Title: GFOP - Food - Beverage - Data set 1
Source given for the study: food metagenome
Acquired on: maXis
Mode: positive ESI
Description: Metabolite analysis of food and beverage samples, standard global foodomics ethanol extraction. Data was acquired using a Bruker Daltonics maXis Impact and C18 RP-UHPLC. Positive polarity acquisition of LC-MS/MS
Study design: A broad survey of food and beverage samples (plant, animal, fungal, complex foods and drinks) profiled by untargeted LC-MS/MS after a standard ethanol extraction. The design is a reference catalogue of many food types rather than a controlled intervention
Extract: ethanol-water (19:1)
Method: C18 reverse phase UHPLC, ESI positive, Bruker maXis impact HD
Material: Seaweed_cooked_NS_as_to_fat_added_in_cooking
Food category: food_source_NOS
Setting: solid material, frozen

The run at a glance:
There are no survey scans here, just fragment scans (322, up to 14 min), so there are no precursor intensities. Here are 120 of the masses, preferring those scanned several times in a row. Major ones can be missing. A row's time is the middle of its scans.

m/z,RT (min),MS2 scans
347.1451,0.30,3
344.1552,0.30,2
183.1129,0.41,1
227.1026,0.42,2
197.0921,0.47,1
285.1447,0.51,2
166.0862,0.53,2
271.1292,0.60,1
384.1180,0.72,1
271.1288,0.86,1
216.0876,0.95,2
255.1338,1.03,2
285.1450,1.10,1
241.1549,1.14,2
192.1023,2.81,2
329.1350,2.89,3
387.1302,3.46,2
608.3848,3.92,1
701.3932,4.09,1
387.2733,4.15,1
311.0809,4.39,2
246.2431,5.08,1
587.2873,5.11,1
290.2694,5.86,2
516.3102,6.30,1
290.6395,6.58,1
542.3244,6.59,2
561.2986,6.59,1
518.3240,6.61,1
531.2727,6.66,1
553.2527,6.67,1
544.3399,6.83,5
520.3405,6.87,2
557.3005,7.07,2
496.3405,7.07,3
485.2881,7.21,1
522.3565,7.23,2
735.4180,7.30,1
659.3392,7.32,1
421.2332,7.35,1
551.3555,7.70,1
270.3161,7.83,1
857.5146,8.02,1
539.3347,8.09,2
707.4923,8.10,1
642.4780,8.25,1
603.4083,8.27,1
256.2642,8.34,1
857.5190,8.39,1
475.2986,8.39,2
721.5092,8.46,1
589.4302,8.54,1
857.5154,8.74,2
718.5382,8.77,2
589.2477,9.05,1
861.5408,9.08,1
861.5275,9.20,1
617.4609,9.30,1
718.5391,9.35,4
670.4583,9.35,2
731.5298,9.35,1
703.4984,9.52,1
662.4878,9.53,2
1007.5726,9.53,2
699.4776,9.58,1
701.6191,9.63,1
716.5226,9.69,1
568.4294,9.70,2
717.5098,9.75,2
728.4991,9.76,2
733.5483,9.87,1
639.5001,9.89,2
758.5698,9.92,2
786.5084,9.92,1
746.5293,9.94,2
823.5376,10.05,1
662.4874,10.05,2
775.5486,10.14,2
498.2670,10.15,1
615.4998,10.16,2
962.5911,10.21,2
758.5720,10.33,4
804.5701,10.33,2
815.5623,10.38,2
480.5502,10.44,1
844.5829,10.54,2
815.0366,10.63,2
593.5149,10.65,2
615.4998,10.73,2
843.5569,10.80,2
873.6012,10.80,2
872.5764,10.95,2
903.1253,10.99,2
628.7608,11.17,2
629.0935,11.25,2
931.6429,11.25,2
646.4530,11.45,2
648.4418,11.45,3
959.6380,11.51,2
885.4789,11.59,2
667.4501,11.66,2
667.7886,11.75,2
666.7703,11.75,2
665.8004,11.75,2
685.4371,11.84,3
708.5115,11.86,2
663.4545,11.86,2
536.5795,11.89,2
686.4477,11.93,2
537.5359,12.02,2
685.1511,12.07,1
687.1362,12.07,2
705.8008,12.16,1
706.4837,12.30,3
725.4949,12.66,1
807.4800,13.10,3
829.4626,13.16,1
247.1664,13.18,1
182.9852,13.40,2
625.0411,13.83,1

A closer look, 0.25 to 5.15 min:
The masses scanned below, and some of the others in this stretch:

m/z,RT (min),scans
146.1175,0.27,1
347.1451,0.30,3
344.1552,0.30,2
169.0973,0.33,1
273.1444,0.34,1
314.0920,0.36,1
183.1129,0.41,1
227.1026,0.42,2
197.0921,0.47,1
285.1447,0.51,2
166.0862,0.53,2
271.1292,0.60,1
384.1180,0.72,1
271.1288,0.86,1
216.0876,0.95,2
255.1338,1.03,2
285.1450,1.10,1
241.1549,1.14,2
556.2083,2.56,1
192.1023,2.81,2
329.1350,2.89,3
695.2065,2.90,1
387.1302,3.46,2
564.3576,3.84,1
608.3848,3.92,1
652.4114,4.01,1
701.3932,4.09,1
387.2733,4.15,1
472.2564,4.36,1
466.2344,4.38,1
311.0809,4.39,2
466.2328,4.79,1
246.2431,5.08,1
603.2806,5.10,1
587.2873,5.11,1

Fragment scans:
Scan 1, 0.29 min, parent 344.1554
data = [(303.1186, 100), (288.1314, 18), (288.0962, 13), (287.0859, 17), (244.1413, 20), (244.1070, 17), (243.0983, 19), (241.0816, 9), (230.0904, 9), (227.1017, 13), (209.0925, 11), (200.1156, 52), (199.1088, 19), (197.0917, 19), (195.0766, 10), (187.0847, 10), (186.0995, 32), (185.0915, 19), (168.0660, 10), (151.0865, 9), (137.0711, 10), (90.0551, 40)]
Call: Small ions: 137.0711 C7H9N2O+, 90.0551 C3H8NO2+. No confident formula. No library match.

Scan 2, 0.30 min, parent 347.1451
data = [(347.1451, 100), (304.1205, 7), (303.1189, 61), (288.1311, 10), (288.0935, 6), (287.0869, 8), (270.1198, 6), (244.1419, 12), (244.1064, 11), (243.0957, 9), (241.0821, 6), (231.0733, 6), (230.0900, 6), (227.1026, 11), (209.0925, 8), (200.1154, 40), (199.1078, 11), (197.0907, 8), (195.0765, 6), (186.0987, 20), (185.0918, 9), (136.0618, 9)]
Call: [M+H]+ of C14H22N2O8, probably Porphyra-334, COC1=C(NC(C(=O)O)C(C)O)CC(O)(CO)CC1=NCC(=O)O. Class: Carboxylic acids and derivatives.
Fragment ions: m/z 185.0918 C8H13N2O3+; m/z 195.0765 C9H11N2O3+; m/z 199.1078 C9H15N2O3+; m/z 209.0925 C10H13N2O3+; m/z 227.1026 C10H15N2O4+; m/z 241.0821 C10H13N2O5+; m/z 244.1064 C10H16N2O5+•; m/z 270.1198 C9H20NO8+ loss of C5H3N; m/z 287.0869 C11H15N2O7+ loss of C3H8O; m/z 288.1311 C12H20N2O6+•; m/z 303.1189 C12H19N2O7+ loss of C2H4O; m/z 347.1451 C14H23N2O8+ (precursor)
Chance of each structure for C14H22N2O8 [M+H]+: Porphyra-334, COC1=C(NC(C(=O)O)C(C)O)CC(O)(CO)CC1=NCC(=O)O: 0.79; not listed: 0.21

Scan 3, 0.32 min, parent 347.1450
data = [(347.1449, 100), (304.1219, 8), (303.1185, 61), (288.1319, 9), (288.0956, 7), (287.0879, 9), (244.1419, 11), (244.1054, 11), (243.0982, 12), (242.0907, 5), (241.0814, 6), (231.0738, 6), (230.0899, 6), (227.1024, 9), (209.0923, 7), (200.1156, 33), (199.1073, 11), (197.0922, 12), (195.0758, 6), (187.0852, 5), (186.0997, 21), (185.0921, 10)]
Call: Formula C14H22N2O8, ion [M+H]+. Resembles Porphyra-334 (COC1=C(NC(C(=O)O)C(C)O)CC(O)(CO)CC1=NCC(=O)O) but not peak for peak; possibly an isomer. Belongs to Carboxylic acids and derivatives.
Fragment ions: m/z 185.0921 C8H13N2O3+; m/z 195.0758 C9H11N2O3+; m/z 197.0922 C9H13N2O3+; m/z 199.1073 C9H15N2O3+; m/z 209.0923 C10H13N2O3+; m/z 227.1024 C10H15N2O4+; m/z 230.0899 C9H14N2O5+•; m/z 241.0814 C10H13N2O5+; m/z 243.0982 C10H15N2O5+; m/z 244.1054 C10H16N2O5+•; m/z 287.0879 C11H15N2O7+ loss of C3H8O; m/z 288.1319 C12H20N2O6+•; m/z 303.1185 C12H19N2O7+ loss of C2H4O; m/z 347.1449 C14H23N2O8+ (precursor)

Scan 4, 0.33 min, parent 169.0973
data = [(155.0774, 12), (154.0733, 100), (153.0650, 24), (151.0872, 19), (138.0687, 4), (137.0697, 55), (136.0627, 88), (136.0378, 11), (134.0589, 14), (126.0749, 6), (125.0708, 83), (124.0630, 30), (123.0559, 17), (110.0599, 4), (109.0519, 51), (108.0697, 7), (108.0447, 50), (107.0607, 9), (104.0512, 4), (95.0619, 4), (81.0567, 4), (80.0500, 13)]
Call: Likely formula C8H12N2O2 ([M+H]+, ion C8H13N2O2+).
Fragment ions: m/z 80.0500 C5H6N+ loss of C3H7NO2; m/z 107.0607 C6H7N2+ loss of C2H6O2; m/z 108.0447 C6H6NO+ loss of C2H7NO; m/z 109.0519 C6H7NO+•; m/z 123.0559 C6H7N2O+ loss of C2H6O; m/z 124.0630 C6H8N2O+•; m/z 125.0708 C6H9N2O+ loss of C2H4O; m/z 136.0627 C7H8N2O+•; m/z 151.0872 C8H11N2O+ loss of H2O; m/z 154.0733 C7H10N2O2+•

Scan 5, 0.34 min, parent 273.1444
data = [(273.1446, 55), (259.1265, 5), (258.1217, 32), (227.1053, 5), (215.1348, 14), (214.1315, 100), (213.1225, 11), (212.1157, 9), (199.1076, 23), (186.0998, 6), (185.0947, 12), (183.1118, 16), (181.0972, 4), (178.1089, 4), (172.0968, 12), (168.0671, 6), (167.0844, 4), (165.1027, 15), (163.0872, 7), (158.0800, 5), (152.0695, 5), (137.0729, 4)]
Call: [M+H]+ of C12H20N2O5; best candidate, uncertain: CCNC1=C(OC)C(=NCC(=O)O)CC(O)(CO)C1. Class: Carboxylic acids and derivatives.
Fragment ions: m/z 163.0872 C9H11N2O+; m/z 165.1027 C9H13N2O+; m/z 172.0968 C8H14NO3+; m/z 181.0972 C9H13N2O2+ loss of C3H8O3; m/z 199.1076 C9H15N2O3+ loss of C3H6O2; m/z 258.1217 C11H18N2O5+•; m/z 273.1446 C12H21N2O5+ (precursor)
Chance of each structure for C12H20N2O5 [M+H]+: CCNC1=C(OC)C(=NCC(=O)O)CC(O)(CO)C1: 0.56; not listed: 0.44

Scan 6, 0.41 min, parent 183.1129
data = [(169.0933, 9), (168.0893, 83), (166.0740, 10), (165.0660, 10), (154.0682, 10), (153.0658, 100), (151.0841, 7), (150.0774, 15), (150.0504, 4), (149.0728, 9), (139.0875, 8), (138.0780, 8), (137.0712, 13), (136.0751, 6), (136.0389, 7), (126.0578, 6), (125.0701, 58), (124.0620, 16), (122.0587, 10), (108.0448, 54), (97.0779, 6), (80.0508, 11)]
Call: Likely formula C9H14N2O2 ([M+H]+, ion C9H15N2O2+).
Fragment ions: m/z 108.0448 C6H6NO+ loss of C3H9NO; m/z 125.0701 C6H9N2O+ loss of C3H6O; m/z 136.0751 C8H10NO+ loss of CH5NO; m/z 137.0712 C7H9N2O+ loss of C2H6O; m/z 139.0875 C7H11N2O+ loss of C2H4O; m/z 153.0658 C7H9N2O2+ loss of C2H6; m/z 168.0893 C8H12N2O2+•

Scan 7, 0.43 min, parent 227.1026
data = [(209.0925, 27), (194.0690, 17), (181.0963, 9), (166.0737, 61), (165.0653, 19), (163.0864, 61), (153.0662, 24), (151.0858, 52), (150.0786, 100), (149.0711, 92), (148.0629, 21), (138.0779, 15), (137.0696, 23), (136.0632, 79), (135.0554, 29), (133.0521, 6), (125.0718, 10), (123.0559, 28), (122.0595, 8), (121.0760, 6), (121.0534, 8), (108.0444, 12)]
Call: Likely formula C10H14N2O4 ([M+H]+, ion C10H15N2O4+).
Fragment ions: m/z 108.0444 C6H6NO+; m/z 121.0760 C7H9N2+; m/z 122.0595 C7H8NO+; m/z 123.0559 C6H7N2O+; m/z 125.0718 C6H9N2O+; m/z 135.0554 C7H7N2O+ loss of C3H8O3; m/z 136.0632 C7H8N2O+•; m/z 138.0779 C7H10N2O+•; m/z 148.0629 C8H8N2O+•; m/z 149.0711 C8H9N2O+ loss of C2H6O3; m/z 150.0786 C8H10N2O+•; m/z 151.0858 C8H11N2O+ loss of C2H4O3; m/z 153.0662 C7H9N2O2+ loss of C3H6O2; m/z 163.0864 C9H11N2O+ loss of CH2O2 + H2O; m/z 165.0653 C8H9N2O2+ loss of C2H6O2; m/z 166.0737 C8H10N2O2+•; m/z 194.0690 C9H10N2O3+•; m/z 209.0925 C10H13N2O3+ loss of H2O

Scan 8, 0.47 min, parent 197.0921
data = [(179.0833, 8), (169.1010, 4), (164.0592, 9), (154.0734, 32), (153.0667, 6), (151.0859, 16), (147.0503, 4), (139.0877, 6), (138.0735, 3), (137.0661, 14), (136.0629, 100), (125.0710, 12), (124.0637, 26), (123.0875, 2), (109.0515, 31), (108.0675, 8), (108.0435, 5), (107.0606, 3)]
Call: Ion formula C9H13N2O3+; adduct and structure open. This ion alone may not settle the call.
Fragment ions: m/z 108.0435 C6H6NO+ loss of C3H7NO2; m/z 109.0515 C6H7NO+•; m/z 124.0637 C6H8N2O+•; m/z 125.0710 C6H9N2O+ loss of C3H4O2; m/z 136.0629 C7H8N2O+•; m/z 139.0877 C7H11N2O+ loss of C2H2O2; m/z 151.0859 C8H11N2O+ loss of CH2O2; m/z 153.0667 C7H9N2O2+ loss of C2H4O; m/z 154.0734 C7H10N2O2+•

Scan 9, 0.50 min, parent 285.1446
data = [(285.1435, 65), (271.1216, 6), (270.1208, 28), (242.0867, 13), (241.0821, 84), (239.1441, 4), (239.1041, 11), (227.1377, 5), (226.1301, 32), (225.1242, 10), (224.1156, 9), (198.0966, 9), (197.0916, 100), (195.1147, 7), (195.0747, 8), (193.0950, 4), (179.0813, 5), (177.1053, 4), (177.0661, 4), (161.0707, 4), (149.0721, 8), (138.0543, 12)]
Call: [M+H]+ of C13H20N2O5, probably Palythene, CC=CNC1=C(OC)C(=NCC(=O)O)CC(O)(CO)C1. Class: Carboxylic acids and derivatives. This scan alone may not settle the call.
Fragment ions: m/z 138.0543 C7H8NO2+; m/z 179.0813 C9H11N2O2+; m/z 197.0916 C9H13N2O3+ loss of C4H8O2; m/z 225.1242 C11H17N2O3+ (*N=C1CC(O)(CO)CC(NC=CC)=C1OC); m/z 241.0821 C10H13N2O5+ loss of C3H8; m/z 270.1208 C12H18N2O5+•; m/z 285.1435 C13H21N2O5+ (precursor)
Chance of each structure for C13H20N2O5 [M+H]+: Palythene, CC=CNC1=C(OC)C(=NCC(=O)O)CC(O)(CO)C1: 0.81; not listed: 0.19

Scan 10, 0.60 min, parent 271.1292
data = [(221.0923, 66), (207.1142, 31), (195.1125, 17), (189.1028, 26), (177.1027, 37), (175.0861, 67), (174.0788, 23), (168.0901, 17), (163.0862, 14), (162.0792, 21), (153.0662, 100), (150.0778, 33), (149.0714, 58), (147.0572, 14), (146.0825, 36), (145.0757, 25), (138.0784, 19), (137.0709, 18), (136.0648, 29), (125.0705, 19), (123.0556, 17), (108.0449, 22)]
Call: Likely formula C12H18N2O5 ([M+H]+, ion C12H19N2O5+).
Fragment ions: m/z 108.0449 C6H6NO+; m/z 123.0556 C6H7N2O+; m/z 125.0705 C6H9N2O+; m/z 137.0709 C7H9N2O+; m/z 138.0784 C7H10N2O+•; m/z 145.0757 C9H9N2+; m/z 149.0714 C8H9N2O+; m/z 153.0662 C7H9N2O2+; m/z 162.0792 C9H10N2O+•; m/z 163.0862 C9H11N2O+; m/z 168.0901 C8H12N2O2+•; m/z 174.0788 C10H10N2O+•; m/z 175.0861 C10H11N2O+; m/z 177.1027 C10H13N2O+ loss of C2H6O4; m/z 189.1028 C11H13N2O+; m/z 195.1125 C10H15N2O2+ loss of C2H4O3; m/z 221.0923 C11H13N2O3+
Chance of each structure for C12H18N2O5 [M+H]+: COC1C(c2nc(C)c(=O)[nH]c2C)OC(CO)C1O: 0.10; not listed: 0.90

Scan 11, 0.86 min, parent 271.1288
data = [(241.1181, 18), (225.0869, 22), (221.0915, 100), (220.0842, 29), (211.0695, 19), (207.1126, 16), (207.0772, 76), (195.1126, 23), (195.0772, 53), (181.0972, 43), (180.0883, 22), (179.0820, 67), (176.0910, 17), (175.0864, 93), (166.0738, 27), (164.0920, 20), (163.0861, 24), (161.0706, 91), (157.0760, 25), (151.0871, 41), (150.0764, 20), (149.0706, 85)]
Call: Best ion formula, uncertain: C12H19N2O5+.
Fragment ions: m/z 149.0706 C8H9N2O+; m/z 151.0871 C8H11N2O+; m/z 157.0760 C10H9N2+; m/z 161.0706 C9H9N2O+; m/z 163.0861 C9H11N2O+; m/z 164.0920 C6H14NO4+; m/z 166.0738 C8H10N2O2+•; m/z 175.0864 C10H11N2O+; m/z 179.0820 C9H11N2O2+ loss of C3H8O3; m/z 181.0972 C9H13N2O2+ loss of C3H6O3; m/z 195.0772 C9H11N2O3+ loss of C3H8O2; m/z 195.1126 C10H15N2O2+ loss of C2H4O3; m/z 207.0772 C10H11N2O3+; m/z 207.1126 C11H15N2O2+ loss of CH2O2 + H2O; m/z 220.0842 C11H12N2O3+•; m/z 221.0915 C11H13N2O3+; m/z 225.0869 C10H13N2O4+ loss of C2H6O; m/z 241.1181 C11H17N2O4+ loss of CH2O

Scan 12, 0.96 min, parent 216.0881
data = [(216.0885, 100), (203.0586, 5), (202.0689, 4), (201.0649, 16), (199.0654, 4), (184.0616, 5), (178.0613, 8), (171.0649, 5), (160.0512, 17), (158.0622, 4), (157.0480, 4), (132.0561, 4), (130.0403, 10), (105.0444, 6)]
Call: Likely formula C10H9N5O ([M+H]+, ion C10H10N5O+).
Fragment ions: m/z 105.0444 C6H5N2+; m/z 130.0403 C7H4N3+ loss of C3H6N2O; m/z 132.0561 C7H6N3+ loss of C3H4N2O; m/z 160.0512 C8H6N3O+ loss of C2H4N2; m/z 184.0616 C9H6N5+ loss of CH4O; m/z 201.0649 C9H7N5O+•; m/z 216.0885 C10H10N5O+ (precursor)

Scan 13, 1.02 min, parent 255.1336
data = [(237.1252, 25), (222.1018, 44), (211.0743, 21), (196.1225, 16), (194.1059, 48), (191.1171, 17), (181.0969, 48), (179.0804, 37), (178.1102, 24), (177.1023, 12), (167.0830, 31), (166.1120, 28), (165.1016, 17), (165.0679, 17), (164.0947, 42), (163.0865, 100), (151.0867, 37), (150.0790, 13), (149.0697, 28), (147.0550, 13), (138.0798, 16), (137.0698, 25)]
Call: Likely formula C12H18N2O4 ([M+H]+, ion C12H19N2O4+). This scan alone may not settle the call.
Fragment ions: m/z 138.0798 C7H10N2O+•; m/z 150.0790 C8H10N2O+•; m/z 151.0867 C8H11N2O+; m/z 163.0865 C9H11N2O+ loss of C3H8O3; m/z 164.0947 C9H12N2O+•; m/z 165.1016 C9H13N2O+ loss of C3H6O3; m/z 177.1023 C10H13N2O+ loss of C2H6O3; m/z 178.1102 C10H14N2O+•; m/z 181.0969 C9H13N2O2+ loss of C3H6O2; m/z 191.1171 C11H15N2O+ loss of CH2O2 + H2O; m/z 194.1059 C10H14N2O2+•
Chance of each structure for C12H18N2O4 [M+H]+: NC(CCCCn1cccc1C(=O)CO)C(=O)O (in silico): 0.12; not listed: 0.88

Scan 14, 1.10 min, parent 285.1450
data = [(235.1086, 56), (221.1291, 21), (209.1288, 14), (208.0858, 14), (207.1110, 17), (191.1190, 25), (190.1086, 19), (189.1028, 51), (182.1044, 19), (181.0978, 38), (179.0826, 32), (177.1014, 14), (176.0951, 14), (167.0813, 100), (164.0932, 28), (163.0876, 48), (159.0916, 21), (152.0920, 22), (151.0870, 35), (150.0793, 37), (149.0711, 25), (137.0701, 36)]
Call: Losses from the precursor: CH2O2 + H2O to 221.1291. Small ions: 164.0932 C7H10N5+, 152.0920 C5H14NO4+, 151.0870 C8H11N2O+. Ranked ion formulas (unconfirmed): C13H21N2O5+, score 0.24. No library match.

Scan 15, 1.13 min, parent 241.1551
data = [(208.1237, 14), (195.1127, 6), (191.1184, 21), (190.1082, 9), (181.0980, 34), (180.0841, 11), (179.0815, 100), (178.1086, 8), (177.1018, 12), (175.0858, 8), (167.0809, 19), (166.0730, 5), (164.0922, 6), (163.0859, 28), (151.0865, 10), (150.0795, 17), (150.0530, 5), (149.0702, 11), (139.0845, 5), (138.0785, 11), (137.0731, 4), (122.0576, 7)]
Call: Likely formula C12H20N2O3 ([M+H]+, ion C12H21N2O3+).
Fragment ions: m/z 138.0785 C7H10N2O+•; m/z 150.0795 C8H10N2O+•; m/z 151.0865 C8H11N2O+ loss of C4H10O2; m/z 163.0859 C9H11N2O+; m/z 167.0809 C8H11N2O2+ loss of C4H10O; m/z 175.0858 C10H11N2O+; m/z 177.1018 C10H13N2O+; m/z 179.0815 C9H11N2O2+; m/z 181.0980 C9H13N2O2+ loss of C3H8O; m/z 191.1184 C11H15N2O+; m/z 195.1127 C10H15N2O2+ loss of C2H6O

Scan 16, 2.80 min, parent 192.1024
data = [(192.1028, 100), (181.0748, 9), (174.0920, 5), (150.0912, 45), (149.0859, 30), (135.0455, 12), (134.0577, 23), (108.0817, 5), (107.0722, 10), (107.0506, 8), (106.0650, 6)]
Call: Ion formula C11H14NO2+; adduct and structure open. This scan alone may not settle the call.

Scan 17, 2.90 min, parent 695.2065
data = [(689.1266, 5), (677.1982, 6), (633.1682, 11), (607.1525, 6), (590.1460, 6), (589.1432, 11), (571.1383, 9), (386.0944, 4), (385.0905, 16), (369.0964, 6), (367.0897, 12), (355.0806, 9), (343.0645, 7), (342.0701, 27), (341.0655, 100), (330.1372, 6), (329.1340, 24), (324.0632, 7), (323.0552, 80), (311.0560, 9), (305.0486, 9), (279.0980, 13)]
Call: Ranked ion formulas (unconfirmed): C32H36N2NaO14+, score 0.08. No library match.

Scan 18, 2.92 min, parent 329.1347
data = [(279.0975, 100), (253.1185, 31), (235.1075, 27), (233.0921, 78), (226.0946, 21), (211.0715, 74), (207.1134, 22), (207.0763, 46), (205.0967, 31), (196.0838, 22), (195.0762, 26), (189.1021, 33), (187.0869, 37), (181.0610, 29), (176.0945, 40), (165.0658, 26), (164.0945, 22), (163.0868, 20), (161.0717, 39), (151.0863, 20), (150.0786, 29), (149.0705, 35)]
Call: Likely formula C14H20N2O7 ([M+H]+, ion C14H21N2O7+).
Fragment ions: m/z 149.0705 C8H9N2O+; m/z 150.0786 C8H10N2O+•; m/z 151.0863 C8H11N2O+; m/z 161.0717 C9H9N2O+; m/z 163.0868 C9H11N2O+; m/z 164.0945 C9H12N2O+•; m/z 165.0658 C8H9N2O2+; m/z 176.0945 C10H12N2O+•; m/z 181.0610 C8H9N2O3+; m/z 187.0869 C11H11N2O+; m/z 189.1021 C11H13N2O+; m/z 195.0762 C9H11N2O3+; m/z 196.0838 C9H12N2O3+•; m/z 205.0967 C11H13N2O2+; m/z 207.0763 C10H11N2O3+; m/z 207.1134 C11H15N2O2+; m/z 211.0715 C9H11N2O4+; m/z 226.0946 C10H14N2O4+•; m/z 233.0921 C12H13N2O3+; m/z 235.1075 C12H15N2O3+ loss of C2H6O4; m/z 253.1185 C12H17N2O4+ loss of C2H4O3; m/z 279.0975 C13H15N2O5+
Chance of each structure for C14H20N2O7 [M+H]+: CC=C(NC1=C(OC)C(=NCC(=O)O)CC(O)(CO)C1)C(=O)O: 0.21; COC1=C(NC(C(=O)O)C(C)O)C=C(CO)CC1=NCC(=O)O (in silico): 0.07; not listed: 0.72

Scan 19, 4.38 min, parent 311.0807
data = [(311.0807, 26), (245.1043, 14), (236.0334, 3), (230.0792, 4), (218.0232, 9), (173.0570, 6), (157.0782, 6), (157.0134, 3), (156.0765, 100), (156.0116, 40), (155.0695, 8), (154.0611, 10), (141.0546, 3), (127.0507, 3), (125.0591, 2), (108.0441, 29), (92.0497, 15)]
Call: [M+H]+ of C12H14N4O4S, probably Sulfadimethoxine, COc1cc(NS(=O)(=O)c2ccc(N)cc2)nc(OC)n1. Class: Benzene and substituted derivatives.
Fragment ions: m/z 92.0497 C6H6N+ (*c1ccc(N)cc1); m/z 108.0441 C6H6NO+; m/z 154.0611 C6H8N3O2+ (*Nc1cc(OC)nc(OC)n1); m/z 155.0695 C8H11O3+; m/z 156.0116 C6H6NO2S+ (*S(=O)(=O)c1ccc(N)cc1); m/z 156.0765 C6H10N3O2+ (*Nc1cc(OC)nc(OC)n1); m/z 218.0232 C6H8N3O4S+ (*S(=O)(=O)Nc1cc(OC)nc(OC)n1); m/z 245.1043 C12H13N4O2+ loss of H2O2S; m/z 311.0807 C12H15N4O4S+ (precursor)
Chance of each structure for C12H14N4O4S [M+H]+: Sulfadimethoxine, COc1cc(NS(=O)(=O)c2ccc(N)cc2)nc(OC)n1: 0.79; sulphamoprine, COc1cc(OC)nc(NS(=O)(=O)c2ccc(N)cc2)n1: 0.09; Sulfadoxine, COc1ncnc(NS(=O)(=O)c2ccc(N)cc2)c1OC: 0.05; not listed: 0.07

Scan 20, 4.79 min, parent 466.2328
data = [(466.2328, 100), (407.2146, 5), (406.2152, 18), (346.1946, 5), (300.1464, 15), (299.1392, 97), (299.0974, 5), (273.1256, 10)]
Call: Ion formula C26H32N3O5+; adduct and structure open. Class: Tetrapyrroles and derivatives.
Fragment ions: m/z 299.1392 C17H19N2O3+; m/z 300.1464 C17H20N2O3+•; m/z 466.2328 C26H32N3O5+ (precursor)

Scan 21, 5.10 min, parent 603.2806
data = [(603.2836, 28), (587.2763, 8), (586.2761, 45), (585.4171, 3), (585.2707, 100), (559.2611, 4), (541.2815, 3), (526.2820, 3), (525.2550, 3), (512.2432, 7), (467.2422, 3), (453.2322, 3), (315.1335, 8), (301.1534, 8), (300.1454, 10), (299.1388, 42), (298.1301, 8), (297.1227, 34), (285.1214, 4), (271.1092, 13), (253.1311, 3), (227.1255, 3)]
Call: Losses from the precursor: H2O to 585.2707. No confident formula. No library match.

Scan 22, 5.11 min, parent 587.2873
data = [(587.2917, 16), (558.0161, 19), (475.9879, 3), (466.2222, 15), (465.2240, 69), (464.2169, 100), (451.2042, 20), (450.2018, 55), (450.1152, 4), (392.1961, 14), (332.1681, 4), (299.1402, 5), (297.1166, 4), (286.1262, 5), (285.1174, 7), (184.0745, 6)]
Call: Likely formula C33H38N4O6 ([M+H]+, ion C33H39N4O6+). Class: Tetrapyrroles and derivatives.
Fragment ions: m/z 299.1402 C17H19N2O3+; m/z 392.1961 C23H26N3O3+; m/z 450.2018 C25H28N3O5+; m/z 464.2169 C26H30N3O5+; m/z 587.2917 C33H39N4O6+ (precursor)

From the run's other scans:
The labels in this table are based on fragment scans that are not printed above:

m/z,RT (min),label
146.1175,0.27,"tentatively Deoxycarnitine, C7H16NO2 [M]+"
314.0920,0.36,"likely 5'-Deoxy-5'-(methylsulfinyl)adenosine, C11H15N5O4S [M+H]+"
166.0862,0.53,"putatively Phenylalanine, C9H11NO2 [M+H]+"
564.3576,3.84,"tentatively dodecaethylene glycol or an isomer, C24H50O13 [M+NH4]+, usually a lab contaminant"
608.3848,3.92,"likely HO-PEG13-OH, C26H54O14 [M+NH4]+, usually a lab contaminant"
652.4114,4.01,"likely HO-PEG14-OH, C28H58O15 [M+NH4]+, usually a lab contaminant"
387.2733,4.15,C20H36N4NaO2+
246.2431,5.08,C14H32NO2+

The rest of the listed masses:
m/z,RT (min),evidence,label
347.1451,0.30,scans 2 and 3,"likely Porphyra-334, C14H22N2O8 [M+H]+"
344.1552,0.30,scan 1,unassigned
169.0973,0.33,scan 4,probably C8H12N2O2 [M+H]+
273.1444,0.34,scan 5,"tentatively CCNC1=C(OC)C(=NCC(=O)O)CC(O)(CO)C1, C12H20N2O5 [M+H]+"
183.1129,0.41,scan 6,probably C9H14N2O2 [M+H]+
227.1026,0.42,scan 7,probably C10H14N2O4 [M+H]+
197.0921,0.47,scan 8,probably C9H13N2O3+
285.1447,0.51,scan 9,"likely Palythene, C13H20N2O5 [M+H]+"
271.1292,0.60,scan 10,probably C12H18N2O5 [M+H]+
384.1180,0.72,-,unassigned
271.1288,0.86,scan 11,tentatively C12H19N2O5+
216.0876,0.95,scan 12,probably C10H9N5O [M+H]+
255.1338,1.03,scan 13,probably C12H18N2O4 [M+H]+
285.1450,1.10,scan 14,unassigned
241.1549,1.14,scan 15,probably C12H20N2O3 [M+H]+
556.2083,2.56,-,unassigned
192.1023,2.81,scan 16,probably C11H14NO2+
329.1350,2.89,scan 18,probably C14H20N2O7 [M+H]+
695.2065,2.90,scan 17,unassigned
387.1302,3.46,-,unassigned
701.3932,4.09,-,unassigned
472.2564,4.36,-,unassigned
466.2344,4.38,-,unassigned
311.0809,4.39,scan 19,"likely Sulfadimethoxine, C12H14N4O4S [M+H]+, often an added standard"
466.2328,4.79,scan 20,C26H32N3O5+
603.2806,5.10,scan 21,unassigned
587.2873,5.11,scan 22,probably C33H38N4O6 [M+H]+